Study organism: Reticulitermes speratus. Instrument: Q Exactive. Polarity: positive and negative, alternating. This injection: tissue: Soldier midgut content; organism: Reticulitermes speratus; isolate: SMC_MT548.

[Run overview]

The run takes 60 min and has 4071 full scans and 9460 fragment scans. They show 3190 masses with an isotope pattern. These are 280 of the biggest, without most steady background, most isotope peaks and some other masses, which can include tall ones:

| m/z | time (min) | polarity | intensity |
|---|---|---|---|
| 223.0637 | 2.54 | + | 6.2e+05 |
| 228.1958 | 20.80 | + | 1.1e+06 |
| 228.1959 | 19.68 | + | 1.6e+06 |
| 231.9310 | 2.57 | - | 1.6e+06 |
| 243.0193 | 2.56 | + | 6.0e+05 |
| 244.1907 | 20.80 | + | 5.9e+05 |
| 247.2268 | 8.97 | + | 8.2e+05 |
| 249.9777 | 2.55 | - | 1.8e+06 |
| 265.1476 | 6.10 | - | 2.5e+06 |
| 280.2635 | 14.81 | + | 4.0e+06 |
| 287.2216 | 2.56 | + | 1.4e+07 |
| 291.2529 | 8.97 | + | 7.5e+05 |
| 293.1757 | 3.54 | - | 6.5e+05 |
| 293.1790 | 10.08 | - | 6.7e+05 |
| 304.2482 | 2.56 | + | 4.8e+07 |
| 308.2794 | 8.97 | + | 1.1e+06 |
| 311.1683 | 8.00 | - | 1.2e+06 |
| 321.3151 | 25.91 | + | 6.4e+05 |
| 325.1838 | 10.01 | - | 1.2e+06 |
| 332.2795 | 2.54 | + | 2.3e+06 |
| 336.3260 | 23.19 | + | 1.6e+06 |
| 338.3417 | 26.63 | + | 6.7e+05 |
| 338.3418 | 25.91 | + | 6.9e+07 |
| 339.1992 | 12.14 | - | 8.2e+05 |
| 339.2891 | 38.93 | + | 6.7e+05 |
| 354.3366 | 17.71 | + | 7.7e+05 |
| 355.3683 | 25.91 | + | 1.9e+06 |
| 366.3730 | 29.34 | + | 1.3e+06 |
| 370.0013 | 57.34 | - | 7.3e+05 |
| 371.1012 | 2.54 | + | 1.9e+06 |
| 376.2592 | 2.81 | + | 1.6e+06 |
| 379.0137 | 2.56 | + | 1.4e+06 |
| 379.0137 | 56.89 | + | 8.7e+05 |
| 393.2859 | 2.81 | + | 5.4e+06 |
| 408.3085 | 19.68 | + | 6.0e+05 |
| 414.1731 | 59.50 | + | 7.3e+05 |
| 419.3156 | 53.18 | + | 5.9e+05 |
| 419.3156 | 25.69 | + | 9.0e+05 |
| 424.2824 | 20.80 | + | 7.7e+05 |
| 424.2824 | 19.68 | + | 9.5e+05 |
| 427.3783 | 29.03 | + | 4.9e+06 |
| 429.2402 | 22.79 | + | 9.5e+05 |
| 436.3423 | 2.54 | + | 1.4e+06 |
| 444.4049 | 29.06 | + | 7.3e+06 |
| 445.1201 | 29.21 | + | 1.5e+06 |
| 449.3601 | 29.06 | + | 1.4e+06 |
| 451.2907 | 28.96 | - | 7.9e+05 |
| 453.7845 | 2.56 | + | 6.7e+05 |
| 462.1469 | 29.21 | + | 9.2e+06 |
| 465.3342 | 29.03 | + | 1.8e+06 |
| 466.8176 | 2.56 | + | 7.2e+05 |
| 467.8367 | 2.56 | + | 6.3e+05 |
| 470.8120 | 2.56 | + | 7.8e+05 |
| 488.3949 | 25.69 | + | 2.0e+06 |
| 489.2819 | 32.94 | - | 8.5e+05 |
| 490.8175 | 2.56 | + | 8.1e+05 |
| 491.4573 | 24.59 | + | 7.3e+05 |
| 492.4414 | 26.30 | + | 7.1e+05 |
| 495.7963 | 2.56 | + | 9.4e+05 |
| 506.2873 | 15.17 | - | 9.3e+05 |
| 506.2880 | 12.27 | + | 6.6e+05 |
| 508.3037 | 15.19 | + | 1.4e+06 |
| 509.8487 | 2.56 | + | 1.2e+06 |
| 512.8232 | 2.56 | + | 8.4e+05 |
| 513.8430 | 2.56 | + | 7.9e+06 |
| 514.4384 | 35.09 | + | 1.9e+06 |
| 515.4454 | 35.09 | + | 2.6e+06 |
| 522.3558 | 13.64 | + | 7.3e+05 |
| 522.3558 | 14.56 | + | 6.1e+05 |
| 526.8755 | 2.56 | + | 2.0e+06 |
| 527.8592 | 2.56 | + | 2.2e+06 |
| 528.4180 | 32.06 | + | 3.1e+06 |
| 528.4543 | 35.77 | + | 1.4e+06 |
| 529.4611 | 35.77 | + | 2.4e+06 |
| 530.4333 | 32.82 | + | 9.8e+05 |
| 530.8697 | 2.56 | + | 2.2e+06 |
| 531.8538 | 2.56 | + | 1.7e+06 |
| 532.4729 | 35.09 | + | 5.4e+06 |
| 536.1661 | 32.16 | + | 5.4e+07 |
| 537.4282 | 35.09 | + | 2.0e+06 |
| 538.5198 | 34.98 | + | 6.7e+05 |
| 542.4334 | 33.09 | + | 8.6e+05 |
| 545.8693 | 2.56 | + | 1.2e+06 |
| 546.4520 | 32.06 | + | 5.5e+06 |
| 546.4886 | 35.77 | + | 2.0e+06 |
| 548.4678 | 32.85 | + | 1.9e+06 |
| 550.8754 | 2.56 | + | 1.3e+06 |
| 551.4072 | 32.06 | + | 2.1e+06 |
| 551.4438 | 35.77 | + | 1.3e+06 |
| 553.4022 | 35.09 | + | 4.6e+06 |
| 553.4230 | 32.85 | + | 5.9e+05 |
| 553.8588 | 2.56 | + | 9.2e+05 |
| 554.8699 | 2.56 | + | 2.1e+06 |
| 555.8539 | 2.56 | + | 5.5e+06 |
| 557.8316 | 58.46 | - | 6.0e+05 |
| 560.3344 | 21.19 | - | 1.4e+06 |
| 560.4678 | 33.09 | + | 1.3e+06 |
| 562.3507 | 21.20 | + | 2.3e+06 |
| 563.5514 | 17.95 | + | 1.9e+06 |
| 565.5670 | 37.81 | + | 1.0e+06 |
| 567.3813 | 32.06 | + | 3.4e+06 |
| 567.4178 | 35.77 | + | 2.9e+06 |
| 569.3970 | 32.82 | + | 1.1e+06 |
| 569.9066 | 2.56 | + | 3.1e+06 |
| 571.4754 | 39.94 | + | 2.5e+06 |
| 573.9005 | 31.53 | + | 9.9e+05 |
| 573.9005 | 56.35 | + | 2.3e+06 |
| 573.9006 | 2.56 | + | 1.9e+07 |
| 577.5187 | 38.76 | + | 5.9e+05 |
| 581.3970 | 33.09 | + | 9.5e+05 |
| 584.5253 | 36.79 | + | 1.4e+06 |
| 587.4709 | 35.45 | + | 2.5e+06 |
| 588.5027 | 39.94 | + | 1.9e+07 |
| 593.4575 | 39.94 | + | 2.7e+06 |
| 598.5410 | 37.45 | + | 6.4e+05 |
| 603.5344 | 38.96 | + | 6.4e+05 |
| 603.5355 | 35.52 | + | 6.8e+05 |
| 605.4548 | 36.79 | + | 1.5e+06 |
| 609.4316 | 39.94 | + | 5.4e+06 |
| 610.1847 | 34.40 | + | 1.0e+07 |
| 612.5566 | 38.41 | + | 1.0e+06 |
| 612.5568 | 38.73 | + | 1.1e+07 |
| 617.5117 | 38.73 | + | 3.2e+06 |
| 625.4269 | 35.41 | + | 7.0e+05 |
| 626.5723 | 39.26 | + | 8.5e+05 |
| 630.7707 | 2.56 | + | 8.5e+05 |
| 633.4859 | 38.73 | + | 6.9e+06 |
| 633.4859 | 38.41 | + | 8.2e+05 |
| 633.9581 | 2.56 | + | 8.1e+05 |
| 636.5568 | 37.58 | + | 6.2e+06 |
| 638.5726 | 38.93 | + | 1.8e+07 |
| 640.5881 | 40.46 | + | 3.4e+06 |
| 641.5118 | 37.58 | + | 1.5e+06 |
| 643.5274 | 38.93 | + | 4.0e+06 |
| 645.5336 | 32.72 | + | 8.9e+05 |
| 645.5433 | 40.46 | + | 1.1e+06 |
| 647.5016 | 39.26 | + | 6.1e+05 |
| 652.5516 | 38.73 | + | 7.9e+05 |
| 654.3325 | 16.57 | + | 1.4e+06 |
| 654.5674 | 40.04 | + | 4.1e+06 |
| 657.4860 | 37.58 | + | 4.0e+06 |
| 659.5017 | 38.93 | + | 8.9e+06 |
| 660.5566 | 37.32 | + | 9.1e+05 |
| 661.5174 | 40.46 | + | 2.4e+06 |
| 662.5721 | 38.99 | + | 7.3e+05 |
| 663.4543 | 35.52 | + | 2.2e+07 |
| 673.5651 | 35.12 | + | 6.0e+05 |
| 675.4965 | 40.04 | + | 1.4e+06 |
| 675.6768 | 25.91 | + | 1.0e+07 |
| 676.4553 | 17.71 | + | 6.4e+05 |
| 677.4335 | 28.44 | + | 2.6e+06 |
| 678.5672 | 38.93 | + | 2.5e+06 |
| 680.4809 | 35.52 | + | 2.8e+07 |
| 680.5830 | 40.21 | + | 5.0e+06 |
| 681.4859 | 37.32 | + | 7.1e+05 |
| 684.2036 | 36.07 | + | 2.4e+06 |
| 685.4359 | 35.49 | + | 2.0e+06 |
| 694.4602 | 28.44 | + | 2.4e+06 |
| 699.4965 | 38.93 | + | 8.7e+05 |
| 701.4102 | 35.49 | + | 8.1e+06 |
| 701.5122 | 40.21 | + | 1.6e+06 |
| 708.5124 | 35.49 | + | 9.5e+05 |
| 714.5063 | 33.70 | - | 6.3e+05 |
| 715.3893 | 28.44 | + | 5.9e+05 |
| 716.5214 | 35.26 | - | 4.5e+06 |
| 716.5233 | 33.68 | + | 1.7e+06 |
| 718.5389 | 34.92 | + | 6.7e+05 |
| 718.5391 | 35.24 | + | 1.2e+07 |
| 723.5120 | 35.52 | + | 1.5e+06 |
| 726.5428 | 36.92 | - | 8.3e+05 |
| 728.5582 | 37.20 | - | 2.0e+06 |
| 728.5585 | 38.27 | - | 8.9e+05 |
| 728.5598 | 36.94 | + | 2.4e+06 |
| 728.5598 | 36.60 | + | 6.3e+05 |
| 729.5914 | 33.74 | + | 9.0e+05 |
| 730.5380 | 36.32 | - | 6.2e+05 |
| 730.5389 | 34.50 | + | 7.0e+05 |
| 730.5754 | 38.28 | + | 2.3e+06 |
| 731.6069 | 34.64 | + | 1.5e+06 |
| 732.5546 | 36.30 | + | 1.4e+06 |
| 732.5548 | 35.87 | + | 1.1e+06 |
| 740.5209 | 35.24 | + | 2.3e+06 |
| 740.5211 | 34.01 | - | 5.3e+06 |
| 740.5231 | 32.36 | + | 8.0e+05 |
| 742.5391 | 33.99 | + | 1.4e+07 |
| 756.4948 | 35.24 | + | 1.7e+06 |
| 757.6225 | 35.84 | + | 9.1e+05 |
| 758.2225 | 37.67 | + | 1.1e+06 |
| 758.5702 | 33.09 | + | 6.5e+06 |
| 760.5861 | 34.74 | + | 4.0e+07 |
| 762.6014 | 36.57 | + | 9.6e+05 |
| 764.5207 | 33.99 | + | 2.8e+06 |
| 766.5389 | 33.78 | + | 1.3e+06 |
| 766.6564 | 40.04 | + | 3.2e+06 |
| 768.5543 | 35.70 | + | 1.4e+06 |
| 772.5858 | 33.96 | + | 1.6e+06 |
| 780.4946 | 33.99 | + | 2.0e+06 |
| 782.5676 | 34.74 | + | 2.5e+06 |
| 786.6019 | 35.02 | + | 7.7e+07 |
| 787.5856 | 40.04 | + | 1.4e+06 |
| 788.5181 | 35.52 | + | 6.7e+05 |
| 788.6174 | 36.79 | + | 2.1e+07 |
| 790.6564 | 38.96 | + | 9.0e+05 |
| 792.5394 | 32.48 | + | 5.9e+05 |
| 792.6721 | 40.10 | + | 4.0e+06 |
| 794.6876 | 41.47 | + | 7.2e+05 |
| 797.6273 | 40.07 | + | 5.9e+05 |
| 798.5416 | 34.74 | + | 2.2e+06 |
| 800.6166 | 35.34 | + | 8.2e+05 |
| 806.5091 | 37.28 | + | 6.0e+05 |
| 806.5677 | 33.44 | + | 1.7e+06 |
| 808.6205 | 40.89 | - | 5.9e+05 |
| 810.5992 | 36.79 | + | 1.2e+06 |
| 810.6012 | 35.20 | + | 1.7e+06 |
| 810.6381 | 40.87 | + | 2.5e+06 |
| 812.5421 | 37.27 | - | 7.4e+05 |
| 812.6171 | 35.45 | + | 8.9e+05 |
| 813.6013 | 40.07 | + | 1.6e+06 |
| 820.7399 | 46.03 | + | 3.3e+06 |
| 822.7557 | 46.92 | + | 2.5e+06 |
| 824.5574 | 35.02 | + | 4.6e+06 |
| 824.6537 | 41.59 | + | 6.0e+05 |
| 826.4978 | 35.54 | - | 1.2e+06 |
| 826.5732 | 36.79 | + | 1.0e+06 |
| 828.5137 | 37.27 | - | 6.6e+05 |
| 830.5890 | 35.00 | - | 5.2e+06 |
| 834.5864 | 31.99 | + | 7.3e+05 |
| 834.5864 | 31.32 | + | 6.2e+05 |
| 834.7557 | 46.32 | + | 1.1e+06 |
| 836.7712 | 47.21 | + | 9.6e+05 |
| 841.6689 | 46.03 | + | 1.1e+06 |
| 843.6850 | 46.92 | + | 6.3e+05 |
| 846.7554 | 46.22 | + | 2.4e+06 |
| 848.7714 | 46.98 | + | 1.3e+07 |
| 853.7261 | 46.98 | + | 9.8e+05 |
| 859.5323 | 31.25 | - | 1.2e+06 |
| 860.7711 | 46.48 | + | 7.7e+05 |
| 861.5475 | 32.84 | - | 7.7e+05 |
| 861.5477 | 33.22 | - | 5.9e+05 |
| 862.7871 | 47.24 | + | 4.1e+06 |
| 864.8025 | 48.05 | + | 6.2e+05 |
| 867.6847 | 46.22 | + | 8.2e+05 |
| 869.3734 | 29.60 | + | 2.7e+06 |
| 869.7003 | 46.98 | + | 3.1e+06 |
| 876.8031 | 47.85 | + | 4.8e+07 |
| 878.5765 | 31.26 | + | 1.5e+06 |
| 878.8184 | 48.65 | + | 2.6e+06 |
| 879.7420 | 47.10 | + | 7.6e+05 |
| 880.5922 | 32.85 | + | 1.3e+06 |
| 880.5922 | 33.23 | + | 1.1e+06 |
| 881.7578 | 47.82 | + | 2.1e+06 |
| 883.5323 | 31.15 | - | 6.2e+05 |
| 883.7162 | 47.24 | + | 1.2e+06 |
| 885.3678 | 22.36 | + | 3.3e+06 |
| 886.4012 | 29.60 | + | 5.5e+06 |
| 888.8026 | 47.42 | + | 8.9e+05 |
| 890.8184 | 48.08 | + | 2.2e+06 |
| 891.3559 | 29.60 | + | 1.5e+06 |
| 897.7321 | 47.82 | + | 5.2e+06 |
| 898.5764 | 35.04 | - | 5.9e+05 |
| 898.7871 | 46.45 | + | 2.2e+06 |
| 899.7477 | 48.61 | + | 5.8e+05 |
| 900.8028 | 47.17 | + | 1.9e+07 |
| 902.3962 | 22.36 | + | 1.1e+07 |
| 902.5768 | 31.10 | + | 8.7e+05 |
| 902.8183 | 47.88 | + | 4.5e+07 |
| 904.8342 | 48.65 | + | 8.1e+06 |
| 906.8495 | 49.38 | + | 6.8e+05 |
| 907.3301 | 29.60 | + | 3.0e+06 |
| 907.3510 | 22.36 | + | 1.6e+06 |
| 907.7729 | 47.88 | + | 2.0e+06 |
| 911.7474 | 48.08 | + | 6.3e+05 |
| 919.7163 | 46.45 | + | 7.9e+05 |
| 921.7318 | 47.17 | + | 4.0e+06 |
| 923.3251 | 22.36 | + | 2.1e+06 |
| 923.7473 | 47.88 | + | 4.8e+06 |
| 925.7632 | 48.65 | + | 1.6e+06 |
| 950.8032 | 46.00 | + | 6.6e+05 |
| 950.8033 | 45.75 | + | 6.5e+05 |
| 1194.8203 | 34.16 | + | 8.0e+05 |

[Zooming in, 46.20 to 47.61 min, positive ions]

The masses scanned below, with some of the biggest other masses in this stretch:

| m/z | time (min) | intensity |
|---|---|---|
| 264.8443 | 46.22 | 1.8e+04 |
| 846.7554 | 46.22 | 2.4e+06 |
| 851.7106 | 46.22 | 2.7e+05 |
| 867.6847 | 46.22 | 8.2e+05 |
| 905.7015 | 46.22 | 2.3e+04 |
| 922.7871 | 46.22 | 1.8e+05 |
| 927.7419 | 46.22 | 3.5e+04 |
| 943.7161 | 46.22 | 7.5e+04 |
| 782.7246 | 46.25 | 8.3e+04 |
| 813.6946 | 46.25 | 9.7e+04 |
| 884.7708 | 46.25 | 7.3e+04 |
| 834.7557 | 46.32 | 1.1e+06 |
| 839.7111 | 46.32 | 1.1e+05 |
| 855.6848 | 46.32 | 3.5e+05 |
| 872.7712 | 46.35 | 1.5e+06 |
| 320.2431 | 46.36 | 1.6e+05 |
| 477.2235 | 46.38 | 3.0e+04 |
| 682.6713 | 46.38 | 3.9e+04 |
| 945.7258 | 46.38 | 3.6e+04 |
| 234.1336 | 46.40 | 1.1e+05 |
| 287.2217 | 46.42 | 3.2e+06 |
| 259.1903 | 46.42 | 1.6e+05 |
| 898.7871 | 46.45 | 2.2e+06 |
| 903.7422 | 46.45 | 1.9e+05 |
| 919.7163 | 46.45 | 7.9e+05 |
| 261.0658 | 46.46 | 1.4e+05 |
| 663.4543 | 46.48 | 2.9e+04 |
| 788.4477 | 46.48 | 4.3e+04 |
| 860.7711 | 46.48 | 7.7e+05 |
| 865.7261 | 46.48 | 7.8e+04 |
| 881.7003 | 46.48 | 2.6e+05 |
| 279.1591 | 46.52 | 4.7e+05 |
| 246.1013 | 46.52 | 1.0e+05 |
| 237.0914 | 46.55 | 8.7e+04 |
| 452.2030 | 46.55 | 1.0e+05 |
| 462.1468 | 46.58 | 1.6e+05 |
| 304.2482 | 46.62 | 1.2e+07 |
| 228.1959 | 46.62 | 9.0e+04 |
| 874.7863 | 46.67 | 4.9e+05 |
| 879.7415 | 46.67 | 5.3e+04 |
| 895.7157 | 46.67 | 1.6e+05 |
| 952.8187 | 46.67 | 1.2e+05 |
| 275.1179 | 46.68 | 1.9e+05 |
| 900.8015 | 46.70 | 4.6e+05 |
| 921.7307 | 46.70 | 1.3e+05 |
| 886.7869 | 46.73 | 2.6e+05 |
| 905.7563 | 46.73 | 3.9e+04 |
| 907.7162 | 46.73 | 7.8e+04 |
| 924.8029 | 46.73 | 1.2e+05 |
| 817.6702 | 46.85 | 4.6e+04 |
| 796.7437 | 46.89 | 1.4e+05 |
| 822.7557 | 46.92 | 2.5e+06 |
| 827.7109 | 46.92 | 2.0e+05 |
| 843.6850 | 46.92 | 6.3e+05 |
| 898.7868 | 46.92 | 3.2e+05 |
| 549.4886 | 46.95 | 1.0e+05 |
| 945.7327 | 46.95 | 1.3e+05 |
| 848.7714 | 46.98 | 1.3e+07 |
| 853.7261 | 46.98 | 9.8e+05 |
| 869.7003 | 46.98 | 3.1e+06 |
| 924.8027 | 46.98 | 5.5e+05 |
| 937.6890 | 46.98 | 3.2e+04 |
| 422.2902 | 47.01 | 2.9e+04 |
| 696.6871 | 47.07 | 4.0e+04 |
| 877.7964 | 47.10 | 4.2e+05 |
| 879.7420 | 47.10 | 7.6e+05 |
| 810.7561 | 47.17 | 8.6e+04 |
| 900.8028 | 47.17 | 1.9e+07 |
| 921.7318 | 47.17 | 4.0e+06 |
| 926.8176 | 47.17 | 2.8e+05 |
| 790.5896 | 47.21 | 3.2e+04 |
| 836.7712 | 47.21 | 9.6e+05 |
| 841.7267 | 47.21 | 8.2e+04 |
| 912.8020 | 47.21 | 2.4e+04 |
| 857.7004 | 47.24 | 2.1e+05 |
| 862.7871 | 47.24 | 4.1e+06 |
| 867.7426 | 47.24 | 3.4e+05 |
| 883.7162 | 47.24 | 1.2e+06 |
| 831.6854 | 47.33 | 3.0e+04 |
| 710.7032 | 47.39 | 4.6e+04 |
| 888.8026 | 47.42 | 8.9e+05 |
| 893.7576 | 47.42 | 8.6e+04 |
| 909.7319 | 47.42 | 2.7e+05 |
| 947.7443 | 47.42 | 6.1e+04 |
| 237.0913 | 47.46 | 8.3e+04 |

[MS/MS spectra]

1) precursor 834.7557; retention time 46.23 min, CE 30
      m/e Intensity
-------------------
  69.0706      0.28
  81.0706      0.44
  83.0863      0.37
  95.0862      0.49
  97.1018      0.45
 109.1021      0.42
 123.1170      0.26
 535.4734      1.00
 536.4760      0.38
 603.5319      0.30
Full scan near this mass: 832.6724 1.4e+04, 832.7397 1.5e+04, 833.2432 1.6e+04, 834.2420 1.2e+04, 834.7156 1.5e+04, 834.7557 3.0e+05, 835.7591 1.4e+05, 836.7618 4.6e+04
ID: Likely formula C52H96O6 ([M+NH4]+, ion C52H100NO6+).
Fragment ions: 69.0706 C5H9+; 81.0706 C6H9+; 83.0863 C6H11+; 95.0862 C7H11+; 97.1018 C7H13+; 109.1021 C8H13+; 123.1170 C9H15+; 535.4734 C34H63O4+

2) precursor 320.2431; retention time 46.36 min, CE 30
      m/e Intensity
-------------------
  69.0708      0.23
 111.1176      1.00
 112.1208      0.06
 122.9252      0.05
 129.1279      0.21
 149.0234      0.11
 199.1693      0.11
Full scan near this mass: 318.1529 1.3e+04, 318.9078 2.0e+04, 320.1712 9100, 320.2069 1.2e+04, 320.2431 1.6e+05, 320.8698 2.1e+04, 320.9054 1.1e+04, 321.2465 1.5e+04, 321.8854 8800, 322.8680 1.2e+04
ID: Likely formula C16H30O5 ([M+NH4]+, ion C16H34NO5+).
Fragment ions: 69.0708 C5H9+; 111.1176 C8H15+; 129.1279 C8H17O+; 199.1693 C12H23O2+

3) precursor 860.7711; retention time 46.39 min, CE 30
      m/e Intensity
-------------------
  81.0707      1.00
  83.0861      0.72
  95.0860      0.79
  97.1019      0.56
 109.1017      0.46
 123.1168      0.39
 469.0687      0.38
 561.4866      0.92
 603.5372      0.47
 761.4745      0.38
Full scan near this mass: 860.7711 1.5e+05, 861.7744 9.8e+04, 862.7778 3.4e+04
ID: Level 3: TG 51:3 | C54H98O6 | [M+NH4]+.
Fragment ions: 81.0707 C6H9+; 83.0861 C6H11+; 95.0860 C7H11+; 97.1019 C7H13+; 109.1017 C8H13+; 123.1168 C9H15+; 603.5372 C39H71O4+

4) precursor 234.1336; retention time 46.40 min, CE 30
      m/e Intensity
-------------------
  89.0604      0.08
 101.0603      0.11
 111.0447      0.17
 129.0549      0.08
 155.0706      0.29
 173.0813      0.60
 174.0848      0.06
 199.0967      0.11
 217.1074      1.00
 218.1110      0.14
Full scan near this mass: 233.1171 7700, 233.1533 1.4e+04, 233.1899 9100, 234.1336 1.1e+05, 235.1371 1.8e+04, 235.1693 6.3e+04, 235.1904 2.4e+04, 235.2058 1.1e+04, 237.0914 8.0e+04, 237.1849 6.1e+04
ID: Ion formula C10H20NO5+; adduct and structure open.
Fragment ions: 89.0604 C4H9O2+; 101.0603 C5H9O2+; 111.0447 C6H7O2+; 129.0549 C6H9O3+; 155.0706 C8H11O3+; 173.0813 C8H13O4+; 199.0967 C10H15O4+; 217.1074 C10H17O5+

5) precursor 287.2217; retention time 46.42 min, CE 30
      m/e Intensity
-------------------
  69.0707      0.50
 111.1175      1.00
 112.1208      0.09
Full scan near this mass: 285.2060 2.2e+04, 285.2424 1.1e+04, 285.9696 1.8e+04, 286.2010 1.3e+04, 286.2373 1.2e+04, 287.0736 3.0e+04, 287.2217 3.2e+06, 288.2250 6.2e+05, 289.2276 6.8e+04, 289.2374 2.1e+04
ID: [M+H]+ of 2,2,4-Trimethyl-1,3-pentadienol diisobutyrate (C16H30O4); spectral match. CC(C)C(=O)OCC(C)(C)C(OC(=O)C(C)C)C(C)C.
Fragment ions: 69.0707 C5H9+; 111.1175 C8H15+

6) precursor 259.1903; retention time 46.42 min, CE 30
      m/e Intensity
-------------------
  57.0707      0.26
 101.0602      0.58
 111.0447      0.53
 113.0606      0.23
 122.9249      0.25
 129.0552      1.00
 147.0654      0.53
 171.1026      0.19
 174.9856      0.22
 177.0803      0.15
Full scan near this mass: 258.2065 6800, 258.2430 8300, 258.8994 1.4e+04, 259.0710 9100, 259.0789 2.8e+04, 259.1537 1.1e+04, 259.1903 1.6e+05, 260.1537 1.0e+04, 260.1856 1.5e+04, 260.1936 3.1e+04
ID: Tentatively dibutyladipate, CCCCOC(=O)CCCCC(=O)OCCCC (C14H26O4, [M+H]+).
Structure candidates for C14H26O4 [M+H]+, most likely first: dibutyladipate, CCCCOC(=O)CCCCC(=O)OCCCC (54%); Diisobutyl adipate, CC(C)COC(=O)CCCCC(=O)OCC(C)C (19%); something else (27%)
Fragment ions: 57.0707 C4H9+; 101.0602 C5H9O2+; 111.0447 C6H7O2+; 113.0606 C6H9O2+; 129.0552 C6H9O3+; 147.0654 C6H11O4+; 171.1026 C9H15O3+

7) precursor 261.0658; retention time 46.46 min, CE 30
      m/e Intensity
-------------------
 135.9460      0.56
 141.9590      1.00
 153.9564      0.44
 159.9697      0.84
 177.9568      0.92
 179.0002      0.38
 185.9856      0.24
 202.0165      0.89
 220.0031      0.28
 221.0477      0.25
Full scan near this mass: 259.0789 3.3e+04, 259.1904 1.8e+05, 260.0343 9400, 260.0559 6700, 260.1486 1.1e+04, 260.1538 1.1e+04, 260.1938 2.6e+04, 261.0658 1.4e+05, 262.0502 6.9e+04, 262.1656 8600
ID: Likely iron adduct ion: FeC9H19NO4+.

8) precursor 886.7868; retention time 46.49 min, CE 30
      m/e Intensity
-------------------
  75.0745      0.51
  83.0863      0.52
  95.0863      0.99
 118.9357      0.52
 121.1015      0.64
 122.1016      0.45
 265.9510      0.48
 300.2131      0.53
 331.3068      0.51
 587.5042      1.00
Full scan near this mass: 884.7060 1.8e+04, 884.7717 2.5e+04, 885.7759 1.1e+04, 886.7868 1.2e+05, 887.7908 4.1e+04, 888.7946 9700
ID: Ion formula probably C56H104NO6+.

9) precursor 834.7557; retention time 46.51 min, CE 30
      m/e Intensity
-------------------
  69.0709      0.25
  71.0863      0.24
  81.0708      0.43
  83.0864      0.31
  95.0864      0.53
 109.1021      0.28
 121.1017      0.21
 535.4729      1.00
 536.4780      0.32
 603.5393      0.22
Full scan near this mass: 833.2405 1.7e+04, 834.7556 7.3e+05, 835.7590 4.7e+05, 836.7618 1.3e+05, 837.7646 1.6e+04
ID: Level 3: TG 49:2 | C52H96O6 | [M+NH4]+. Sum composition; the individual chains are not resolved.
Fragment ions: 69.0709 C5H9+; 71.0863 C5H11+; 81.0708 C6H9+; 83.0864 C6H11+; 95.0864 C7H11+; 109.1021 C8H13+; 121.1017 C9H13+; 535.4729 C34H63O4+

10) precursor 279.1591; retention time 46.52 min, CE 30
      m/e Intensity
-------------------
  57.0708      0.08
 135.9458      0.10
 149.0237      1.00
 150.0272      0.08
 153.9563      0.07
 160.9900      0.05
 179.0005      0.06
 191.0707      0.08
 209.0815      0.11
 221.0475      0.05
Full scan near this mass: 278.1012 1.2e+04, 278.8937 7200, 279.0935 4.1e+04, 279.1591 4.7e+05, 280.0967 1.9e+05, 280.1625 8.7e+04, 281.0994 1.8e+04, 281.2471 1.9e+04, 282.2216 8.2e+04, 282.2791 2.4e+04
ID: Likely formula C16H22O4 ([M+H]+, ion C16H23O4+).
Fragment ions: 57.0708 C4H9+; 149.0237 C8H5O3+; 191.0707 C11H11O3+; 209.0815 C11H13O4+

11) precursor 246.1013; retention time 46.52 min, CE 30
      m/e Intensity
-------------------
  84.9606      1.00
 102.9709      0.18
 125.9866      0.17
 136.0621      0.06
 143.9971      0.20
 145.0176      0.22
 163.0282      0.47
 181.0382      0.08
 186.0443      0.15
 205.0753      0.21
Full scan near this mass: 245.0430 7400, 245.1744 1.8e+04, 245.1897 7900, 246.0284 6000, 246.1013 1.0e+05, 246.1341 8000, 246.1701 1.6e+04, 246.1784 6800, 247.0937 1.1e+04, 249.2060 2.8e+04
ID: Likely calcium adduct ion: CaC9H20NO4+.

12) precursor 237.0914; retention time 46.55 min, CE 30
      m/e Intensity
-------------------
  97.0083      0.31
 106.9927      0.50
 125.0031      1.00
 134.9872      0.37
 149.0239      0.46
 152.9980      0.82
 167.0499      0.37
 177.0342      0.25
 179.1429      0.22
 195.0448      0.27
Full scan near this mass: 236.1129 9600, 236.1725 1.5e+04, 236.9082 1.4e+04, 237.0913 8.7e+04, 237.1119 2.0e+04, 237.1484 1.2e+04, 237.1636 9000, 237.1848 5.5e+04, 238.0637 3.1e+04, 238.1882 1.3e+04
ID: No confident formula. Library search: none. The spectrum may be mixed.

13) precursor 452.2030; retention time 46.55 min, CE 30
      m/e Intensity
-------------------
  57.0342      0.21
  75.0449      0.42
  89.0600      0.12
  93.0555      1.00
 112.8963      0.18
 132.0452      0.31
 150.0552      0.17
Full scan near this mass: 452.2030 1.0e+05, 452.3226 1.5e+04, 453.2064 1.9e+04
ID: Likely formula C21H26N2O8 ([M+NH4]+, ion C21H30N3O8+). This scan alone may not settle the call.
Structure candidates for C21H26N2O8 [M+NH4]+, most likely first: O=C(Nc1ccc(Cc2ccc(NC(=O)OCC(O)CO)cc2)cc1)OCC(O)CO (in silico) (17%); O=C(Nc1ccc(Cc2ccc(NC(=O)OC(CO)CO)cc2)cc1)OC(CO)CO (5%); something else (78%)
Fragment ions: 57.0342 C3H5O+; 75.0449 C3H7O2+; 89.0600 C4H9O2+; 93.0555 C3H9O3+; 132.0452 C8H6NO+; 150.0552 C8H8NO2+

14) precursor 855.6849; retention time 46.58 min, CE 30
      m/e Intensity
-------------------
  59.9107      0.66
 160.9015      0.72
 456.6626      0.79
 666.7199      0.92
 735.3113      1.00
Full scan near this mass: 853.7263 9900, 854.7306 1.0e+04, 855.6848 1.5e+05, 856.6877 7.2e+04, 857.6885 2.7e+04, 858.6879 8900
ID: Appears at about the same time as scan 9, and together they fit one molecule, C52H96O6, as [M+NH4]+ there and [M+K]+ here. That would make the ion C52H96KO6+.

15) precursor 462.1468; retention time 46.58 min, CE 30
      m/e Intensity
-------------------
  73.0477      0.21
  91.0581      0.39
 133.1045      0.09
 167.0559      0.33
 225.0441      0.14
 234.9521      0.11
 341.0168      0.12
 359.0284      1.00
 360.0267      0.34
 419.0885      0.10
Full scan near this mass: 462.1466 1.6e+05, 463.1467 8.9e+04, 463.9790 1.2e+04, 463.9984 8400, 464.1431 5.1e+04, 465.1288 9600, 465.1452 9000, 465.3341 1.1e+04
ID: Reads as siloxane background ion.

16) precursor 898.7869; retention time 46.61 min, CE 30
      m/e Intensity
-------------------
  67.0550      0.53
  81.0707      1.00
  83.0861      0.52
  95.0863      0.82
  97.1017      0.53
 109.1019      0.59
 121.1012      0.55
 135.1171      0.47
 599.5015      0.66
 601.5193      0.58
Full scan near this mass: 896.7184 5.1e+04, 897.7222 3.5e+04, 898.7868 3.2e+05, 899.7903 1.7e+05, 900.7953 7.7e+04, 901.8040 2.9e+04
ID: triacylglycerol; TG 54:5; C57H100O6; [M+NH4]+.
Fragment ions: 67.0550 C5H7+; 81.0707 C6H9+; 83.0861 C6H11+; 95.0863 C7H11+; 97.1017 C7H13+; 109.1019 C8H13+; 121.1012 C9H13+; 135.1171 C10H15+; 601.5193 C39H69O4+

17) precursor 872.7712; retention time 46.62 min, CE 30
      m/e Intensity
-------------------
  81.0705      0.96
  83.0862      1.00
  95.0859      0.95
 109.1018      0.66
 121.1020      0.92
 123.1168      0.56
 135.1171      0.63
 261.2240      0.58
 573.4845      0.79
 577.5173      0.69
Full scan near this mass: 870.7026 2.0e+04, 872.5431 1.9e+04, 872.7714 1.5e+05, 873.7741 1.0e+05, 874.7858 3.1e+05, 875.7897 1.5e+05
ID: Ion formula C55H102NO6+; adduct and structure open.
Fragment ions: 81.0705 C6H9+; 83.0862 C6H11+; 95.0859 C7H11+; 109.1018 C8H13+; 121.1020 C9H13+; 123.1168 C9H15+; 135.1171 C10H15+

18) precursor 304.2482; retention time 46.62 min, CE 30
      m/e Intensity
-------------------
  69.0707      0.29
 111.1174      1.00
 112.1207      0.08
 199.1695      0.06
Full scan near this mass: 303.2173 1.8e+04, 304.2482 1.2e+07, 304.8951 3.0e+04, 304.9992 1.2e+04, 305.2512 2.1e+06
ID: [M+NH4]+ of C16H30O4, probably 2,2,4-Trimethyl-1,3-pentadienol diisobutyrate, CC(C)C(=O)OCC(C)(C)C(OC(=O)C(C)C)C(C)C.
Structure candidates for C16H30O4 [M+NH4]+, most likely first: 2,2,4-Trimethyl-1,3-pentadienol diisobutyrate, CC(C)C(=O)OCC(C)(C)C(OC(=O)C(C)C)C(C)C (87%); (3-butanoyloxy-2,2,4-trimethylpentyl) butanoate, CCCC(=O)OCC(C)(C)C(OC(=O)CCC)C(C)C (4%); something else (9%)
Fragment ions: 69.0707 C5H9+; 111.1174 C8H15+; 199.1695 C12H23O2+

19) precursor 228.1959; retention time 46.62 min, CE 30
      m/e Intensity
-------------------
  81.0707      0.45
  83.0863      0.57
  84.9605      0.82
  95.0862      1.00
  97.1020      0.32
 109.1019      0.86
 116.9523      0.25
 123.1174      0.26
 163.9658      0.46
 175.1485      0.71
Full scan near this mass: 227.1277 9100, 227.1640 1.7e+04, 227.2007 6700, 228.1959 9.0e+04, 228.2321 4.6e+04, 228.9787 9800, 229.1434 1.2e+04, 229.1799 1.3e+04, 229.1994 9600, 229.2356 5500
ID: Ion formula C13H26NO2+; adduct and structure open.
Fragment ions: 81.0707 C6H9+; 83.0863 C6H11+; 95.0862 C7H11+; 97.1020 C7H13+; 109.1019 C8H13+; 123.1174 C9H15+; 175.1485 C13H19+

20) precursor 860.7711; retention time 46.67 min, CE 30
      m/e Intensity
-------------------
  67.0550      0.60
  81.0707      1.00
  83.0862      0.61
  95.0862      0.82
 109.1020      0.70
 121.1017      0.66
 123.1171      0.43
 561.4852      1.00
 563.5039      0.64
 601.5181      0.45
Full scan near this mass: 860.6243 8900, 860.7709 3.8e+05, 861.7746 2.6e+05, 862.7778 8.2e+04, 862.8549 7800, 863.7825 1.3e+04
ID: Ion formula C54H102NO6+; adduct and structure open.
Fragment ions: 67.0550 C5H7+; 81.0707 C6H9+; 83.0862 C6H11+; 95.0862 C7H11+; 109.1020 C8H13+; 121.1017 C9H13+; 123.1171 C9H15+; 563.5039 C36H67O4+

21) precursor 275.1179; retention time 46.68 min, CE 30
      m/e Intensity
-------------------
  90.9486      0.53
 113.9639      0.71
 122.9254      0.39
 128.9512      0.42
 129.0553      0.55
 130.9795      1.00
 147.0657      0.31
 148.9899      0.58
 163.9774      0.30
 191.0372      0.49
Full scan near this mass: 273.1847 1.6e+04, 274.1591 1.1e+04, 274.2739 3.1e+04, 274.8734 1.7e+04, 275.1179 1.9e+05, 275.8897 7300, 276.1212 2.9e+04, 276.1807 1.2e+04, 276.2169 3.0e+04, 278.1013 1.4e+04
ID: Likely iron adduct ion: FeC11H25NO3+.

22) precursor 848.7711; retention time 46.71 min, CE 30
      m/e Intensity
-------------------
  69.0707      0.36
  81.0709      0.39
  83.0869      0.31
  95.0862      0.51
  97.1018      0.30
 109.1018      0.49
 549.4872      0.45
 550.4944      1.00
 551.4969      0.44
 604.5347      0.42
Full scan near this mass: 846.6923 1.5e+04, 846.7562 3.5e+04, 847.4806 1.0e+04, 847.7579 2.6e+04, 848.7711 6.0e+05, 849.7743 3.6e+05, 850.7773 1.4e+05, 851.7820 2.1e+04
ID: Ion formula C53H102NO6+; adduct and structure open.

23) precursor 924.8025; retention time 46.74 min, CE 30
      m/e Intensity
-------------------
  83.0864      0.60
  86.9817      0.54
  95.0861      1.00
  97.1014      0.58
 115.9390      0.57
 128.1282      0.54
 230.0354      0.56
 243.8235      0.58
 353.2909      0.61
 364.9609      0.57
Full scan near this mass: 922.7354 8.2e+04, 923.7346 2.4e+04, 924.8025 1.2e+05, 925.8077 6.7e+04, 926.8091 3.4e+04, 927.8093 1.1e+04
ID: Ion formula probably C59H106NO6+.

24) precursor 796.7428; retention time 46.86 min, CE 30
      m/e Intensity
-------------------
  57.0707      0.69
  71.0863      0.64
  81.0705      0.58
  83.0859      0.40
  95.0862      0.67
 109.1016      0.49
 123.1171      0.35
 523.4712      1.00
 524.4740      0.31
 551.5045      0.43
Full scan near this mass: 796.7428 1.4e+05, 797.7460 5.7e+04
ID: No confident formula. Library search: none.

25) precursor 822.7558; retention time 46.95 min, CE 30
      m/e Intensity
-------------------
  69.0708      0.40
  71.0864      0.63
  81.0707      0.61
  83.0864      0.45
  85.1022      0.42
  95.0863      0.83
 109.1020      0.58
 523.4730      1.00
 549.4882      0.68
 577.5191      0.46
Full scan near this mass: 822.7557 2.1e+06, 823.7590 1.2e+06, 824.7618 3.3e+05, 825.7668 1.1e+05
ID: Lipid: TG 48:1 (C51H96O6, [M+NH4]+).
Fragment ions: 69.0708 C5H9+; 71.0864 C5H11+; 81.0707 C6H9+; 83.0864 C6H11+; 85.1022 C6H13+; 95.0863 C7H11+; 109.1020 C8H13+; 523.4730 C33H63O4+; 549.4882 C35H65O4+; 577.5191 C37H69O4+

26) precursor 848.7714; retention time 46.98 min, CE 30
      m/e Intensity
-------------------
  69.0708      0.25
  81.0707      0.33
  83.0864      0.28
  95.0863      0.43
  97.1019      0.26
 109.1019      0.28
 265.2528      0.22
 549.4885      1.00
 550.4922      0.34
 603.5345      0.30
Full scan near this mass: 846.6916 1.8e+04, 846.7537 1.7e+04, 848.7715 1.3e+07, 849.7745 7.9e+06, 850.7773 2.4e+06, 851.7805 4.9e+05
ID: triacylglycerol; TG 50:2; C53H98O6; [M+NH4]+.
Fragment ions: 69.0708 C5H9+; 81.0707 C6H9+; 83.0864 C6H11+; 95.0863 C7H11+; 97.1019 C7H13+; 109.1019 C8H13+; 265.2528 C18H33O+; 549.4885 C35H65O4+

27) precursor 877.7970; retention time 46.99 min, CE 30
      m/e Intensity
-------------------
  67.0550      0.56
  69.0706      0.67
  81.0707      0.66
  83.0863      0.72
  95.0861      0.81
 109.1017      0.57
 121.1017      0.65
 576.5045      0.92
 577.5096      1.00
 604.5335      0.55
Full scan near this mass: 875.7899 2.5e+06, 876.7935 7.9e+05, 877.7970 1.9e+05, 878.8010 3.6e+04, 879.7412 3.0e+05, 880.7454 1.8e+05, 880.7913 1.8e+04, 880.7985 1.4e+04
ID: Ion formula C54H105N2O6+; adduct and structure open. This ion alone may not settle the call.
Fragment ions: 67.0550 C5H7+; 69.0706 C5H9+; 81.0707 C6H9+; 83.0863 C6H11+; 95.0861 C7H11+; 109.1017 C8H13+; 121.1017 C9H13+; 577.5096 C36H67NO4+•

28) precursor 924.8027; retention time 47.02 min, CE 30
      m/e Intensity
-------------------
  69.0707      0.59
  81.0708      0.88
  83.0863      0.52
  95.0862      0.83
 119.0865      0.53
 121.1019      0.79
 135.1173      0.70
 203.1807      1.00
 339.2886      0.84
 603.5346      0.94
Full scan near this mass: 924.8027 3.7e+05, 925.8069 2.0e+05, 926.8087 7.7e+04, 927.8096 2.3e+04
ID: Likely formula C59H102O6 ([M+NH4]+, ion C59H106NO6+).
Fragment ions: 69.0707 C5H9+; 81.0708 C6H9+; 83.0863 C6H11+; 95.0862 C7H11+; 119.0865 C9H11+; 121.1019 C9H13+; 135.1173 C10H15+; 203.1807 C15H23+

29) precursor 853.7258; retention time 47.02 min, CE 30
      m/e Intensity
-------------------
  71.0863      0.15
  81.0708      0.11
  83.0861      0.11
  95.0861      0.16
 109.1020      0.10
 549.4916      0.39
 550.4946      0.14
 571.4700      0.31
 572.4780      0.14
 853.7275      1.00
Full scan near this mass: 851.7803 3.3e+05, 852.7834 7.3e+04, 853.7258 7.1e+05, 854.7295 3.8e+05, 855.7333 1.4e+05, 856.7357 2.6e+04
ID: Comes out with scan 26, and together they fit one molecule, C53H98O6, as [M+NH4]+ there and [M+Na]+ here. So this ion is probably C53H98NaO6+.
Fragment ions: 71.0863 C5H11+; 81.0708 C6H9+; 83.0861 C6H11+; 95.0861 C7H11+; 109.1020 C8H13+; 571.4700 C35H64NaO4+; 853.7275 C53H98NaO6+ (precursor)

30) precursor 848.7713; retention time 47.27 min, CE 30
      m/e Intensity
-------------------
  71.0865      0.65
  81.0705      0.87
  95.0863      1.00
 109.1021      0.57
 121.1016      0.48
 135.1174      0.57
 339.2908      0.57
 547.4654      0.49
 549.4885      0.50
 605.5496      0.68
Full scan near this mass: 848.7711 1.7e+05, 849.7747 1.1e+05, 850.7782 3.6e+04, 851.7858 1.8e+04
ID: Ion formula probably C53H102NO6+.
Fragment ions: 71.0865 C5H11+; 81.0705 C6H9+; 95.0863 C7H11+; 109.1021 C8H13+; 121.1016 C9H13+; 135.1174 C10H15+; 339.2908 C21H39O3+; 549.4885 C35H65O4+

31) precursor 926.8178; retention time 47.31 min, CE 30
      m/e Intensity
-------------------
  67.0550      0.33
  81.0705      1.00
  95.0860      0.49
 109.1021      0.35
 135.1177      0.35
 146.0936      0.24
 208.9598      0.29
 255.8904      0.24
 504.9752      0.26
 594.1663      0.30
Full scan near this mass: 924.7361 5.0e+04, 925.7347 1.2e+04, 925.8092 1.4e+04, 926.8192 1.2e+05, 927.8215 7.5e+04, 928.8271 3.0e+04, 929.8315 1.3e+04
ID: Ion formula probably C59H108NO6+.
Fragment ions: 67.0550 C5H7+; 81.0705 C6H9+; 95.0860 C7H11+; 109.1021 C8H13+; 135.1177 C10H15+

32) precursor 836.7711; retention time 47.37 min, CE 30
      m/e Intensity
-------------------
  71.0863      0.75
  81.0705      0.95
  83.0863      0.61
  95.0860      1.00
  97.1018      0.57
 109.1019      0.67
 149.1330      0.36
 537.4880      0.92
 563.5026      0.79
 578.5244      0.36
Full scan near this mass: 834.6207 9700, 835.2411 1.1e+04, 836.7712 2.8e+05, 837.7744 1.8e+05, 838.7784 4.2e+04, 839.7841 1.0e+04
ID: Ion formula C52H102NO6+; adduct and structure open. Class: Glycerolipids.
Fragment ions: 71.0863 C5H11+; 81.0705 C6H9+; 83.0863 C6H11+; 95.0860 C7H11+; 97.1018 C7H13+; 109.1019 C8H13+; 149.1330 C11H17+; 537.4880 C34H65O4+

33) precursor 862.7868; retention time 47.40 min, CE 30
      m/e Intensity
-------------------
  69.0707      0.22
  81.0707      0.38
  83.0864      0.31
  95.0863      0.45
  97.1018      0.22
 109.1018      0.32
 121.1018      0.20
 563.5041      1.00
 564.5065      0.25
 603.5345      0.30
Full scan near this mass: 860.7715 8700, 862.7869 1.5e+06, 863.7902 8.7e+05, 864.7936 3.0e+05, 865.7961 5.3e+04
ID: [M+NH4]+ of TG 51:2, C54H100O6 (rule-based lipid annotation).
Fragment ions: 69.0707 C5H9+; 81.0707 C6H9+; 83.0864 C6H11+; 95.0863 C7H11+; 97.1018 C7H13+; 109.1018 C8H13+; 121.1018 C9H13+; 563.5041 C36H67O4+

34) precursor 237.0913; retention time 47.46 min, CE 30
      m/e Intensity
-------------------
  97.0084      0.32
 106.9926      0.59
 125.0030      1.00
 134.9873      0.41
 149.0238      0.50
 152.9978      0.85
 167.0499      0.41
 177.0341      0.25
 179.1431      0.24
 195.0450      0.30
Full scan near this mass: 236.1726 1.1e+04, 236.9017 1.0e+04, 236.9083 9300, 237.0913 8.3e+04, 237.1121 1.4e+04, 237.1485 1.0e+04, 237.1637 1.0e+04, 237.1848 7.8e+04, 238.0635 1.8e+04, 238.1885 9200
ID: No confident formula. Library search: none. The spectrum may be mixed.

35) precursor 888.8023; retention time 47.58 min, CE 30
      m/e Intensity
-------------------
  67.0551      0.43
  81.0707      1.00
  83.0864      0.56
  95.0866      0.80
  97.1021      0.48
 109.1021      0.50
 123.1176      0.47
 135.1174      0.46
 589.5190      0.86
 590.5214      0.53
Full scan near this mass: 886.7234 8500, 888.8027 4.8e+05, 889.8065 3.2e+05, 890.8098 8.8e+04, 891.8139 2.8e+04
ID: [M+NH4]+ of TG 53:3, C56H102O6 (rule-based lipid annotation).
Fragment ions: 67.0551 C5H7+; 81.0707 C6H9+; 83.0864 C6H11+; 95.0866 C7H11+; 97.1021 C7H13+; 109.1021 C8H13+; 123.1176 C9H15+; 135.1174 C10H15+; 589.5190 C38H69O4+

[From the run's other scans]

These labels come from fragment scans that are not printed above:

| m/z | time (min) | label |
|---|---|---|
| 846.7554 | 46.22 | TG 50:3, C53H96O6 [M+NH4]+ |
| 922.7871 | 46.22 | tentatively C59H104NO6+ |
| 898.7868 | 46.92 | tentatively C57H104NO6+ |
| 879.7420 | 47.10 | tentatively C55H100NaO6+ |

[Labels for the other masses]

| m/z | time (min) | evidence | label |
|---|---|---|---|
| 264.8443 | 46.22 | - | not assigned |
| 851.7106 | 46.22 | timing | probably [M+Na]+ of the molecule that gives 846.7554 (TG 50:3) |
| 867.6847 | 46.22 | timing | probably [M+K]+ of the molecule that gives 846.7554 (TG 50:3) |
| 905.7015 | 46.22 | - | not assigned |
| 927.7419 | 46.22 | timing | probably [M+Na]+ of the molecule that gives 922.7871 (tentatively C59H100O6) |
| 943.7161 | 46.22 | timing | probably [M+K]+ of the molecule that gives 922.7871 (tentatively C59H100O6) |
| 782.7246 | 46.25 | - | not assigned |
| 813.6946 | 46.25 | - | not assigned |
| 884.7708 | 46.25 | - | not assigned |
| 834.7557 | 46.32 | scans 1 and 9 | TG 49:2, C52H96O6 [M+NH4]+ |
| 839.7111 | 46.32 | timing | probably [M+Na]+ of the molecule that gives 834.7557 (TG 49:2) |
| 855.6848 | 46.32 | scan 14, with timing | probably [M+K]+ of the molecule that gives 834.7557 (TG 49:2) |
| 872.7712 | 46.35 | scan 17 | C55H102NO6+ |
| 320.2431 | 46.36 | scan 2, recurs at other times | probably C16H30O5 [M+NH4]+ (perhaps background, or a peak's tail) |
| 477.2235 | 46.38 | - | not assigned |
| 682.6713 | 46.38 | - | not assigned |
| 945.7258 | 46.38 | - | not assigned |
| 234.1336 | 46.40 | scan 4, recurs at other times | C10H20NO5+ (perhaps background, or a peak's tail) |
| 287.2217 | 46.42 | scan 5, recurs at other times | putatively 2,2,4-Trimethyl-1,3-pentadienol diisobutyrate, C16H30O4 [M+H]+, usually a lab contaminant (perhaps background, or a peak's tail) |
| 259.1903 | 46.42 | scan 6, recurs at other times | tentatively dibutyladipate, C14H26O4 [M+H]+, usually a lab contaminant (perhaps background, or a peak's tail) |
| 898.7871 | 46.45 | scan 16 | TG 54:5, C57H100O6 [M+NH4]+ |
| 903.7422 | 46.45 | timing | probably [M+Na]+ of the molecule that gives 898.7871 (TG 54:5) |
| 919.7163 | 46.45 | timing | probably [M+K]+ of the molecule that gives 898.7871 (TG 54:5) |
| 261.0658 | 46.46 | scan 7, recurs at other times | probably an iron adduct ion (perhaps background, or a peak's tail) |
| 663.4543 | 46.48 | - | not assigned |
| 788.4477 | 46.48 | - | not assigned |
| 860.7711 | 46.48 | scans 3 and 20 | TG 51:3, C54H98O6 [M+NH4]+ |
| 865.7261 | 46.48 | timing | probably [M+Na]+ of the molecule that gives 860.7711 (TG 51:3) |
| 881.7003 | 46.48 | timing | probably [M+K]+ of the molecule that gives 860.7711 (TG 51:3) |
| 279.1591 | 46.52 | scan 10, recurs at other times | probably C16H22O4 [M+H]+ (perhaps background, or a peak's tail) |
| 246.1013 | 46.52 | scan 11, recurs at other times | probably a calcium adduct ion (perhaps background, or a peak's tail) |
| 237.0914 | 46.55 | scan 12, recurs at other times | not assigned (perhaps background, or a peak's tail) |
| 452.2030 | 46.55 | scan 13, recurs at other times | probably C21H26N2O8 [M+NH4]+ (perhaps background, or a peak's tail) |
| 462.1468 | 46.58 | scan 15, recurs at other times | probably a siloxane background ion (perhaps background, or a peak's tail) |
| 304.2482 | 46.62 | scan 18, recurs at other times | likely 2,2,4-Trimethyl-1,3-pentadienol diisobutyrate, C16H30O4 [M+NH4]+, usually a lab contaminant (perhaps background, or a peak's tail) |
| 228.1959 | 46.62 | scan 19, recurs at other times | C13H26NO2+ (perhaps background, or a peak's tail) |
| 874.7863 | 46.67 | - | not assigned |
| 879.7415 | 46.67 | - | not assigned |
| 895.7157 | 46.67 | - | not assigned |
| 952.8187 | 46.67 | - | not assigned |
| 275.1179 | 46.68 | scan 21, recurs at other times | probably an iron adduct ion (perhaps background, or a peak's tail) |
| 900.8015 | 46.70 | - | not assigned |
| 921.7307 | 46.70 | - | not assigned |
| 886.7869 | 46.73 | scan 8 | tentatively C56H104NO6+ |
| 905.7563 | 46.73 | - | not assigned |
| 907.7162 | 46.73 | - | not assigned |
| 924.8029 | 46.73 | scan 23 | tentatively C59H106NO6+ |
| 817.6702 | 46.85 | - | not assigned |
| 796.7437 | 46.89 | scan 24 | not assigned |
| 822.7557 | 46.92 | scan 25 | TG 48:1, C51H96O6 [M+NH4]+ |
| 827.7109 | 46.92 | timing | probably [M+Na]+ of the molecule that gives 822.7557 (TG 48:1) |
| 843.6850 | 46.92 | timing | probably [M+K]+ of the molecule that gives 822.7557 (TG 48:1) |
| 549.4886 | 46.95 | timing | probably an in-source fragment of the molecule that gives 822.7557 (TG 48:1) |
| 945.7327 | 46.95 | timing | probably [M+K]+ of the molecule that gives 924.8027 (C59H102O6) |
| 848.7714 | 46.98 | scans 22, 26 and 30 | TG 50:2, C53H98O6 [M+NH4]+ |
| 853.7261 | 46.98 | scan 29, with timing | probably [M+Na]+ of the molecule that gives 848.7714 (TG 50:2) |
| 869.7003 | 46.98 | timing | probably [M+K]+ of the molecule that gives 848.7714 (TG 50:2) |
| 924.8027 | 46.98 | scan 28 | probably C59H102O6 [M+NH4]+ |
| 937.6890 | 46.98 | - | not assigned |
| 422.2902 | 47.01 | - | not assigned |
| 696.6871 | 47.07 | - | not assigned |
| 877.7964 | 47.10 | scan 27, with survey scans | probably an isotope peak of 874.7870, and not the ion that its scan alone suggests |
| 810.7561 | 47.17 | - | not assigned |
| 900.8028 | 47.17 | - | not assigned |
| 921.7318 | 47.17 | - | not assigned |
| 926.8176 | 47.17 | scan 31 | tentatively C59H108NO6+ |
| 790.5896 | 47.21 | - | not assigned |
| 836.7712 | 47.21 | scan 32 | C52H102NO6+, which with 841.7267 and 857.7004 fits [M+NH4]+ of C52H98O6 |
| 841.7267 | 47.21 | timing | probably [M+Na]+ of the molecule that gives 836.7712 (C52H98O6) |
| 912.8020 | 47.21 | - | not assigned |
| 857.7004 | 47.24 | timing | probably [M+K]+ of the molecule that gives 836.7712 (C52H98O6) |
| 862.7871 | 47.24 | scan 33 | TG 51:2, C54H100O6 [M+NH4]+ |
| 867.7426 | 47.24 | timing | probably [M+Na]+ of the molecule that gives 862.7871 (TG 51:2) |
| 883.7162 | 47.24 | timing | probably [M+K]+ of the molecule that gives 862.7871 (TG 51:2) |
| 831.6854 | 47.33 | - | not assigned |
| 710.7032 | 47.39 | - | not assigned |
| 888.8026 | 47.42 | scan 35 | TG 53:3, C56H102O6 [M+NH4]+ |
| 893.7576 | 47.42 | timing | probably [M+Na]+ of the molecule that gives 888.8026 (TG 53:3) |
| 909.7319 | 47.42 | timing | probably [M+K]+ of the molecule that gives 888.8026 (TG 53:3) |
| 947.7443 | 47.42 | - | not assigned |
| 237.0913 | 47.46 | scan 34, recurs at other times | not assigned (perhaps background, or a peak's tail) |

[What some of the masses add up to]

- At 46.22 min, 3 masses probably come from one molecule, TG 50:3 (C53H96O6): 846.7554 [M+NH4]+, 851.7106 [M+Na]+ and 867.6847 [M+K]+.
- At 46.22 min, 3 masses probably come from one molecule, C59H100O6: 922.7871 [M+NH4]+, 927.7419 [M+Na]+ and 943.7161 [M+K]+.
- At 46.32 min, 3 masses probably come from one molecule, TG 49:2 (C52H96O6): 834.7557 [M+NH4]+, 839.7111 [M+Na]+ and 855.6848 [M+K]+.
- At 46.45 min, 3 masses probably come from one molecule, TG 54:5 (C57H100O6): 898.7871 [M+NH4]+, 903.7422 [M+Na]+ and 919.7163 [M+K]+.
- At 46.48 min, 3 masses probably come from one molecule, TG 51:3 (C54H98O6): 860.7711 [M+NH4]+, 865.7261 [M+Na]+ and 881.7003 [M+K]+.
- At 46.92 min, 4 masses probably come from one molecule, TG 48:1 (C51H96O6): 822.7557 [M+NH4]+, 827.7109 [M+Na]+, 843.6850 [M+K]+ and 549.4886 fragment.
- At 46.98 min, 3 masses probably come from one molecule, TG 50:2 (C53H98O6): 848.7714 [M+NH4]+, 853.7261 [M+Na]+ and 869.7003 [M+K]+.
- At 46.98 min, 2 masses probably come from one molecule, C59H102O6: 924.8027 [M+NH4]+ and 945.7327 [M+K]+.
- At 47.21 min, 3 masses probably come from one molecule, C52H98O6: 836.7712 [M+NH4]+, 841.7267 [M+Na]+ and 857.7004 [M+K]+.
- At 47.24 min, 3 masses probably come from one molecule, TG 51:2 (C54H100O6): 862.7871 [M+NH4]+, 867.7426 [M+Na]+ and 883.7162 [M+K]+.
- At 47.42 min, 3 masses probably come from one molecule, TG 53:3 (C56H102O6): 888.8026 [M+NH4]+, 893.7576 [M+Na]+ and 909.7319 [M+K]+.